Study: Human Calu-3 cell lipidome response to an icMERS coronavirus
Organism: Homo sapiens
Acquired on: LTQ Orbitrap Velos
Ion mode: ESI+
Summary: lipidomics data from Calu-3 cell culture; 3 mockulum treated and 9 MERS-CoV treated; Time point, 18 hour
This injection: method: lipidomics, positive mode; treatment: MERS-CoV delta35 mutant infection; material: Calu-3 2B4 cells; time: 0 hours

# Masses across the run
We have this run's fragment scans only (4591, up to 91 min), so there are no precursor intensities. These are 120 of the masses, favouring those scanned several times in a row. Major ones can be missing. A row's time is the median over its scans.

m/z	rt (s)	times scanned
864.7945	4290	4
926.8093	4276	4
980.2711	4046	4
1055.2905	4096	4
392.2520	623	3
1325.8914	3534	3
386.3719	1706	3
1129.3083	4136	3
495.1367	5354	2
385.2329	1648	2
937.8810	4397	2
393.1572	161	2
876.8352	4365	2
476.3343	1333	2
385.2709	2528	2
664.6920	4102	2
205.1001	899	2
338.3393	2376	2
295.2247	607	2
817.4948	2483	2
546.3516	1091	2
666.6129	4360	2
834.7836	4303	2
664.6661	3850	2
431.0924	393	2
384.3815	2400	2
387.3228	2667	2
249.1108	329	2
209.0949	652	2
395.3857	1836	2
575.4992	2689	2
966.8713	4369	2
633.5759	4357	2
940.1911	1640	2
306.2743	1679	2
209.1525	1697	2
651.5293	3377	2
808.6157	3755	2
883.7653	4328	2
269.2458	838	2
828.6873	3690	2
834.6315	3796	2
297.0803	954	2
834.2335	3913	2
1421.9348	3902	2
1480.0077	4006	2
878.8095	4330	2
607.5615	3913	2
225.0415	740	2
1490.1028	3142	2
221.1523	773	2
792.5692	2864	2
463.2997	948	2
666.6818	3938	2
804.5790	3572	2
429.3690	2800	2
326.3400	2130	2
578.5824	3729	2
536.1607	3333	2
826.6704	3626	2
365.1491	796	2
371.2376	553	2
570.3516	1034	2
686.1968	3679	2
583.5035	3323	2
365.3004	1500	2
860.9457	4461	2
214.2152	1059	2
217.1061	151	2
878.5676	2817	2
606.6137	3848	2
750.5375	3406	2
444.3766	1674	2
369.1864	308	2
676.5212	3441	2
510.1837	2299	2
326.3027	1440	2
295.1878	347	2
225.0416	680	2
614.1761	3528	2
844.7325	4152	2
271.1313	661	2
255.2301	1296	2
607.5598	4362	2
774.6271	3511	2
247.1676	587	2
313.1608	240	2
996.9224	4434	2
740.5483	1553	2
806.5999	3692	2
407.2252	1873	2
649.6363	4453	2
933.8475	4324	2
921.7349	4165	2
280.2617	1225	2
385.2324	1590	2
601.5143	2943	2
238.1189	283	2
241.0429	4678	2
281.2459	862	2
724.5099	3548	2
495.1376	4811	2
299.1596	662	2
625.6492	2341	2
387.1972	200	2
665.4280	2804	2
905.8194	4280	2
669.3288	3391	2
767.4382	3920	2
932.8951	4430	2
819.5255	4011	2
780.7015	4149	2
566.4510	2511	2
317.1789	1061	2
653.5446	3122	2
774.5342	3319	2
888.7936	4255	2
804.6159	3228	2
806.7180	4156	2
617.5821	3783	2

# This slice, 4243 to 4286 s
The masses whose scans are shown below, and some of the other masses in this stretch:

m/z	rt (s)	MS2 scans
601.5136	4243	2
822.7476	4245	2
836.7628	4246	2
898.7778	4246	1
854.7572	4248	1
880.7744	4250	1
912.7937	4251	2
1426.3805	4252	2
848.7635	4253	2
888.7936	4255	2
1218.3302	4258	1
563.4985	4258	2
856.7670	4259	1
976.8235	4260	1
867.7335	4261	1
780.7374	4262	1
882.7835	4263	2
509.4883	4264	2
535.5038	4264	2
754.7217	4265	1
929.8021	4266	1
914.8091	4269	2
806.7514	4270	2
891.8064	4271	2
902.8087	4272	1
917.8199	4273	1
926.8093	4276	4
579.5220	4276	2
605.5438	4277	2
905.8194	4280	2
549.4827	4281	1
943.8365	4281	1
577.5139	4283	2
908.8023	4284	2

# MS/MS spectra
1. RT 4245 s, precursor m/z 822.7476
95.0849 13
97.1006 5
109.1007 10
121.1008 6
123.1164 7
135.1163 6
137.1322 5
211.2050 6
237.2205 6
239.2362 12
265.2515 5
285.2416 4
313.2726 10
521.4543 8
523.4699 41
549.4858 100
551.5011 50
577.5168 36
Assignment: Level 3: TG 48:1 | C51H96O6 | [M+NH4]+.
Annotated peaks:
- 577.5168 C37H69O4+
- 551.5011 C35H67O4+
- 549.4858 C35H65O4+
- 523.4699 C33H63O4+
- 521.4543 C33H61O4+
- 313.2726 C19H37O3+
- 285.2416 C17H33O3+
- 265.2515 C18H33O+
- 239.2362 C16H31O+
- 237.2205 C16H29O+
- 211.2050 C14H27O+
- 137.1322 C10H17+
- 135.1163 C10H15+
- 123.1164 C9H15+
- 121.1008 C9H13+
- 109.1007 C8H13+
- 97.1006 C7H13+
- 95.0849 C7H11+

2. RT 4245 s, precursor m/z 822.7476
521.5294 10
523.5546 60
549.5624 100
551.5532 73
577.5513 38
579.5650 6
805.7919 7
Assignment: Tentative composition C51H100NO6+. This scan alone may not settle the call.

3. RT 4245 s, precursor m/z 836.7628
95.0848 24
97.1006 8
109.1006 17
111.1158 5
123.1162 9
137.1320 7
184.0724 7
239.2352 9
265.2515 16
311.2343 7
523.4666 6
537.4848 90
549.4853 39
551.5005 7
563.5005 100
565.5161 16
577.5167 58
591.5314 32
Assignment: [M+NH4]+ of TG 49:1, C52H98O6 (rule-based lipid annotation).
Annotated peaks:
- 591.5314 C38H71O4+
- 577.5167 C37H69O4+
- 565.5161 C36H69O4+
- 563.5005 C36H67O4+
- 551.5005 C35H67O4+
- 549.4853 C35H65O4+
- 537.4848 C34H65O4+
- 265.2515 C18H33O+
- 239.2352 C16H31O+
- 137.1320 C10H17+
- 123.1162 C9H15+
- 111.1158 C8H15+
- 109.1006 C8H13+
- 97.1006 C7H13+
- 95.0848 C7H11+

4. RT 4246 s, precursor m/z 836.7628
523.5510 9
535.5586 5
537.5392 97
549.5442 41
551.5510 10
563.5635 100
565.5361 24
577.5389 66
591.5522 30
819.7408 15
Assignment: Tentative composition C52H102NO6+. This scan alone may not settle the call.
Annotated peaks:
- 819.7408 C52H99O6+ (loss of NH3)

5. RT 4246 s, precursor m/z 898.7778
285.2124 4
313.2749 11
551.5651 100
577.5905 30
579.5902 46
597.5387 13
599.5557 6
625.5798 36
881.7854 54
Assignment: Tentative composition C57H104NO6+.

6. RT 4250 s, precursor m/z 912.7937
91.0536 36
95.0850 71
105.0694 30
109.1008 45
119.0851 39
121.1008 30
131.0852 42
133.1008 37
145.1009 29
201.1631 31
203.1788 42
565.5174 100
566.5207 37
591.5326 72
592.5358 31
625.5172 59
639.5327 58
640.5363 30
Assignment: triacylglycerol; TG 55:5; C58H102O6; [M+NH4]+. Only the total of carbons and double bonds is known.
Annotated peaks:
- 639.5327 C42H71O4+
- 625.5172 C41H69O4+
- 591.5326 C38H71O4+
- 565.5174 C36H69O4+
- 203.1788 C15H23+
- 201.1631 C15H21+
- 145.1009 C11H13+
- 133.1008 C10H13+
- 131.0852 C10H11+
- 121.1008 C9H13+
- 119.0851 C9H11+
- 109.1008 C8H13+
- 105.0694 C8H9+
- 95.0850 C7H11+
- 91.0536 C7H7+

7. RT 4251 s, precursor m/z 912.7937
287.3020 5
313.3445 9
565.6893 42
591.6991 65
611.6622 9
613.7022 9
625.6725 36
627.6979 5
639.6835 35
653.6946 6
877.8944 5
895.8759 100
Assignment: Tentative composition C58H106NO6+.

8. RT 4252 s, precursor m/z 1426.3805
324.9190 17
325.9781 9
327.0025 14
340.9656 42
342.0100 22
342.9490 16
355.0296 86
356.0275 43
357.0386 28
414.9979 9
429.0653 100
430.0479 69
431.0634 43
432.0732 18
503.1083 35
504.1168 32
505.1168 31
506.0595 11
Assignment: Likely siloxane background ion. This scan alone may not settle the call.

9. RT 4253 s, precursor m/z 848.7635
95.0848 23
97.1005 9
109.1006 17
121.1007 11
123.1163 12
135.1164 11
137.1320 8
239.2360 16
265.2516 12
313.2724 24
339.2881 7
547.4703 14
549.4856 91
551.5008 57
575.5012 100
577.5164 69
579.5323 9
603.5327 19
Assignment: Lipid: TG 50:2 (C53H98O6, [M+NH4]+). Sum composition; the individual chains are not resolved.
Annotated peaks:
- 603.5327 C39H71O4+
- 579.5323 C37H71O4+
- 577.5164 C37H69O4+
- 575.5012 C37H67O4+
- 551.5008 C35H67O4+
- 549.4856 C35H65O4+
- 547.4703 C35H63O4+
- 339.2881 C21H39O3+
- 313.2724 C19H37O3+
- 265.2516 C18H33O+
- 239.2360 C16H31O+
- 137.1320 C10H17+
- 135.1164 C10H15+
- 123.1163 C9H15+
- 121.1007 C9H13+
- 109.1006 C8H13+
- 97.1005 C7H13+
- 95.0848 C7H11+

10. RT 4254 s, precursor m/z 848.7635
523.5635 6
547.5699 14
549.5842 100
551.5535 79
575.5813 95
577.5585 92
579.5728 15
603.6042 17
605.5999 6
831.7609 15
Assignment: Tentative composition C53H102NO6+. This scan alone may not settle the call.

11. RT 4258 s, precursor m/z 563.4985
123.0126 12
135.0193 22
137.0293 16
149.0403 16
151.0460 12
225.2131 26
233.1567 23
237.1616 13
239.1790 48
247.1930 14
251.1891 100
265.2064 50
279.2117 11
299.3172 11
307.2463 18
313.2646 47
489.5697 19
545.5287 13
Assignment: Composition C36H67O4+; not identified further. This scan alone may not settle the call.

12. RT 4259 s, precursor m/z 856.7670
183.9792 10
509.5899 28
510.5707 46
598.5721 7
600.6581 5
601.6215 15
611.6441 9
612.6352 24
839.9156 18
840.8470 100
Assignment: Tentative composition C55H102NO5+. This scan alone may not settle the call. Much of the strong signal is not assigned to this ion.

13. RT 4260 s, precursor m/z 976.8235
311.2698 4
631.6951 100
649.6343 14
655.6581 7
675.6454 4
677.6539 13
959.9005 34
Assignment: Tentative composition C63H110NO6+. This scan alone may not settle the call.
Annotated peaks:
- 655.6581 C42H87O4+

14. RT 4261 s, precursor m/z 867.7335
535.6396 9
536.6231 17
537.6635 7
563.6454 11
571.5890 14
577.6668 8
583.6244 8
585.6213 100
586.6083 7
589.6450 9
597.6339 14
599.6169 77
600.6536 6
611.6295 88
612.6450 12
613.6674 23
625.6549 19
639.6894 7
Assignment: Composition C54H100NaO6+; not identified further. This scan alone may not settle the call.

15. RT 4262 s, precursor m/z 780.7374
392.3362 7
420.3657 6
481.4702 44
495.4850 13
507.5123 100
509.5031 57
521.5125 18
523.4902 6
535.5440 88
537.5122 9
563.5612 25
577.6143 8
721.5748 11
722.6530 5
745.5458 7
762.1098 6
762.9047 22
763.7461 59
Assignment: Tentative composition C49H98NO5+.

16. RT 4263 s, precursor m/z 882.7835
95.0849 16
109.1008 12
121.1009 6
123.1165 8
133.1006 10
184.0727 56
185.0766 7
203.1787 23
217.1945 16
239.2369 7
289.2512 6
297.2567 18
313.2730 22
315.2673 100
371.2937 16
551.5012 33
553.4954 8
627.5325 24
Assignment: By mass alone: 133.1006 C10H13+, 123.1165 C9H15+, 121.1009 C9H13+, 109.1008 C8H13+, 95.0849 C7H11+.

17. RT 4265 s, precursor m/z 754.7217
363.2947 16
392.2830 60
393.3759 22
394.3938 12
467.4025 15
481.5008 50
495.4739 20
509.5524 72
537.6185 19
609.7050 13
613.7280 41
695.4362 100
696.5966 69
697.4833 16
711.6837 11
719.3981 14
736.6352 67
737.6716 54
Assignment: Tentative composition C47H96NO5+.

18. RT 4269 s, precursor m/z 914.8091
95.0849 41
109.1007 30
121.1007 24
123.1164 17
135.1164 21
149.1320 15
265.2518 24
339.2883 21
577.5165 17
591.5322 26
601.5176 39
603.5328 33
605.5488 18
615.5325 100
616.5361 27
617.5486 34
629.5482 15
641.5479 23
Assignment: Lipid: TG 55:4 (C58H104O6, [M+NH4]+). Sum composition; the individual chains are not resolved.
Annotated peaks:
- 641.5479 C42H73O4+
- 629.5482 C41H73O4+
- 617.5486 C40H73O4+
- 615.5325 C40H71O4+
- 605.5488 C39H73O4+
- 603.5328 C39H71O4+
- 601.5176 C39H69O4+
- 591.5322 C38H71O4+
- 577.5165 C37H69O4+
- 339.2883 C21H39O3+
- 265.2518 C18H33O+
- 149.1320 C11H17+
- 135.1164 C10H15+
- 123.1164 C9H15+
- 121.1007 C9H13+
- 109.1007 C8H13+
- 95.0849 C7H11+

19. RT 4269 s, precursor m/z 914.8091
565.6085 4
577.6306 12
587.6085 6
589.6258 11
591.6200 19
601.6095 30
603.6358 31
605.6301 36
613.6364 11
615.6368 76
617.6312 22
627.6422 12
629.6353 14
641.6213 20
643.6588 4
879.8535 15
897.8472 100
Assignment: Tentative composition C58H108NO6+.

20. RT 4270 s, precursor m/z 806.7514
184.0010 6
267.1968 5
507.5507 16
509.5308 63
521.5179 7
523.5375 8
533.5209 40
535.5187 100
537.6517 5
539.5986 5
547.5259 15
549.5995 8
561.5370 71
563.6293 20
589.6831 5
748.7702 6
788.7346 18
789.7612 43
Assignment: Tentative composition C51H100NO5+. This scan alone may not settle the call.

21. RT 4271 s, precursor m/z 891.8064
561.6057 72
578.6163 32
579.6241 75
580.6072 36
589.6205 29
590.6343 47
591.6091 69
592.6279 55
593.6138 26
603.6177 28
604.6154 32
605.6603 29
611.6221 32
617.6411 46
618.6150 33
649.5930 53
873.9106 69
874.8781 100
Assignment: Tentative composition C55H107N2O6+. Another ion of the same compound would help confirm this.

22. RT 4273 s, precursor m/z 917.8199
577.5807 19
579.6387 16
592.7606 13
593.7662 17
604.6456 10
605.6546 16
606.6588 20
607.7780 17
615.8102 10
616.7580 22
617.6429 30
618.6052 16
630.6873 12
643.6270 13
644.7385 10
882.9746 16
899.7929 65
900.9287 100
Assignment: Tentative composition C57H109N2O6+. This scan alone may not settle the call.

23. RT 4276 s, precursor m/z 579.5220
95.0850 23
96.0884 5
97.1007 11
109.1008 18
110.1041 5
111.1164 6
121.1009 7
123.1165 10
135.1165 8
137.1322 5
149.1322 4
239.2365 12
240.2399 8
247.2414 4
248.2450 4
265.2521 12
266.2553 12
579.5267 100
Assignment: By mass alone: 149.1322 C11H17+, 137.1322 C10H17+, 135.1165 C10H15+, 123.1165 C9H15+, 121.1009 C9H13+, 111.1164 C8H15+, 109.1008 C8H13+, 97.1007 C7H13+, 95.0850 C7H11+. Candidate ion formulas, none certain: C39H67N2O+, score 0.10.

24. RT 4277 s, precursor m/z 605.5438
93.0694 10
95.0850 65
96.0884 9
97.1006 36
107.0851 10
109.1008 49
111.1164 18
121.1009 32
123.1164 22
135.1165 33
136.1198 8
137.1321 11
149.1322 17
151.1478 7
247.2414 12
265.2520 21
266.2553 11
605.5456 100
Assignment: Composition C39H73O4+; not identified further.
Annotated peaks:
- 605.5456 precursor
- 265.2520 C18H33O+
- 247.2414 C18H31+
- 151.1478 C11H19+
- 149.1322 C11H17+
- 137.1321 C10H17+
- 135.1165 C10H15+
- 123.1164 C9H15+
- 121.1009 C9H13+
- 111.1164 C8H15+
- 109.1008 C8H13+
- 107.0851 C8H11+
- 97.1006 C7H13+
- 95.0850 C7H11+
- 93.0694 C7H9+

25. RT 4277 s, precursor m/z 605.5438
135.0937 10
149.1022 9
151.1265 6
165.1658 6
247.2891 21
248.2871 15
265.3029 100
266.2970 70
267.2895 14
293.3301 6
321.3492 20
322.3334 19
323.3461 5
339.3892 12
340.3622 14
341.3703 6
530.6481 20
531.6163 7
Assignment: Composition C39H73O4+; not identified further. This scan alone may not settle the call.

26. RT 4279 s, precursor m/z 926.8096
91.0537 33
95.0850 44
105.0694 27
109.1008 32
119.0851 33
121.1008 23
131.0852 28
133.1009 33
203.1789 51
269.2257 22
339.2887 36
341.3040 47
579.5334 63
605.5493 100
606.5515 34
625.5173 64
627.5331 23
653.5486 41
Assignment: Level 3: TG 56:5 | C59H104O6 | [M+NH4]+. Sum composition; the individual chains are not resolved.
Annotated peaks:
- 653.5486 C43H73O4+
- 627.5331 C41H71O4+
- 625.5173 C41H69O4+
- 605.5493 C39H73O4+
- 579.5334 C37H71O4+
- 341.3040 C21H41O3+
- 339.2887 C21H39O3+
- 269.2257 C20H29+
- 203.1789 C15H23+
- 133.1009 C10H13+
- 131.0852 C10H11+
- 121.1008 C9H13+
- 119.0851 C9H11+
- 109.1008 C8H13+
- 105.0694 C8H9+
- 95.0850 C7H11+
- 91.0537 C7H7+

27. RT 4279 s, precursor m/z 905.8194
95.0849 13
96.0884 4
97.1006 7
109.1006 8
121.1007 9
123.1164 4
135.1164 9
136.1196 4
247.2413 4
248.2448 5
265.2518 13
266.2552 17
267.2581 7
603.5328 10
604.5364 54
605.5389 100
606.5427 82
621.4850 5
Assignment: Tentative composition C56H109N2O6+. Another ion of the same compound would help confirm this.
Annotated peaks:
- 606.5427 C38H72NO4+
- 603.5328 C39H71O4+
- 265.2518 C18H33O+
- 247.2413 C18H31+
- 135.1164 C10H15+
- 123.1164 C9H15+
- 121.1007 C9H13+
- 109.1006 C8H13+
- 97.1006 C7H13+
- 95.0849 C7H11+

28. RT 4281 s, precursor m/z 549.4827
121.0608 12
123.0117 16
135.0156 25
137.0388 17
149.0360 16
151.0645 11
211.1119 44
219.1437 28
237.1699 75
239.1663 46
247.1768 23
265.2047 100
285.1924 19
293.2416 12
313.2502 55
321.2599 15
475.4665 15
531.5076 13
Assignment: Tentative composition C35H65O4+. This scan alone may not settle the call.

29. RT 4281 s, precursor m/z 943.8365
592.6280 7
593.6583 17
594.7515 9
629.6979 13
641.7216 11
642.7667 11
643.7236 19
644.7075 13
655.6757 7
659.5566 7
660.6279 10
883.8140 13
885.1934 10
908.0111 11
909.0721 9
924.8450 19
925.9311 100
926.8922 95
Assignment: Tentative composition C59H111N2O6+. Another ion of the same compound would help confirm this.

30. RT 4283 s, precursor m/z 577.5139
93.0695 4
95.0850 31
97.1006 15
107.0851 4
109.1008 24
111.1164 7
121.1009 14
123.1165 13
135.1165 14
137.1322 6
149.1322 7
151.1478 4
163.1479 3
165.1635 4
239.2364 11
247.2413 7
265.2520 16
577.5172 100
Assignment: Composition C37H69O4+; not identified further.
Annotated peaks:
- 577.5172 precursor
- 265.2520 C18H33O+
- 247.2413 C18H31+
- 239.2364 C16H31O+
- 165.1635 C12H21+
- 163.1479 C12H19+
- 151.1478 C11H19+
- 149.1322 C11H17+
- 137.1322 C10H17+
- 135.1165 C10H15+
- 123.1165 C9H15+
- 121.1009 C9H13+
- 111.1164 C8H15+
- 109.1008 C8H13+
- 107.0851 C8H11+
- 97.1006 C7H13+
- 95.0850 C7H11+
- 93.0695 C7H9+

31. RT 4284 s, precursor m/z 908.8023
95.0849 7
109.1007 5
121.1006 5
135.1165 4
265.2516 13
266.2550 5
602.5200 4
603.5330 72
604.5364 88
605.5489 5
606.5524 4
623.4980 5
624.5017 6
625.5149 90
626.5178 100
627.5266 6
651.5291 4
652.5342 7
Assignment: By mass alone: 109.1007 C8H13+, 95.0849 C7H11+.

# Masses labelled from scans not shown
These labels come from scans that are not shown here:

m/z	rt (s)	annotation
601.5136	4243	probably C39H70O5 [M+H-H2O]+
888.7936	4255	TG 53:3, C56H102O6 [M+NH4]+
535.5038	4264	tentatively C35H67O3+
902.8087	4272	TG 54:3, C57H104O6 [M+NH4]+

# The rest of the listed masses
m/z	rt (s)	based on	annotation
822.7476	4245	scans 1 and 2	TG 48:1, C51H96O6 [M+NH4]+
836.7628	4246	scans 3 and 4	TG 49:1, C52H98O6 [M+NH4]+
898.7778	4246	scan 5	tentatively C57H104NO6+
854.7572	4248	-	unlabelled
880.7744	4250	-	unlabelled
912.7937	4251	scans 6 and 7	TG 55:5, C58H102O6 [M+NH4]+
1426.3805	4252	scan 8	probably a siloxane background ion
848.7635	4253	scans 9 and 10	TG 50:2, C53H98O6 [M+NH4]+
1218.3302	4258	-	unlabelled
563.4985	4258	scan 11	probably C36H67O4+
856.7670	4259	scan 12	tentatively C55H102NO5+ (the spectrum may be mixed)
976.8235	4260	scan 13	tentatively C63H110NO6+
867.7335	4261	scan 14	probably C54H100NaO6+
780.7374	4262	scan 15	tentatively C49H98NO5+
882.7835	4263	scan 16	unlabelled
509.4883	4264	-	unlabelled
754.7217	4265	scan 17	tentatively C47H96NO5+
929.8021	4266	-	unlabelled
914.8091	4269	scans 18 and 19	TG 55:4, C58H104O6 [M+NH4]+
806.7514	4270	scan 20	tentatively C51H100NO5+
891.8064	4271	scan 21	tentatively C55H107N2O6+
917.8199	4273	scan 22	tentatively C57H109N2O6+
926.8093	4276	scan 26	TG 56:5, C59H104O6 [M+NH4]+
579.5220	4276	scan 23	unlabelled
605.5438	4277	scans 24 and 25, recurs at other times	C39H73O4+ (perhaps background, or a peak's tail)
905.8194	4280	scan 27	tentatively C56H109N2O6+
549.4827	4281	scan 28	tentatively C35H65O4+
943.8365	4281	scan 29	tentatively C59H111N2O6+
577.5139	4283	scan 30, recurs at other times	C37H69O4+ (perhaps background, or a peak's tail)
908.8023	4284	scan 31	unlabelled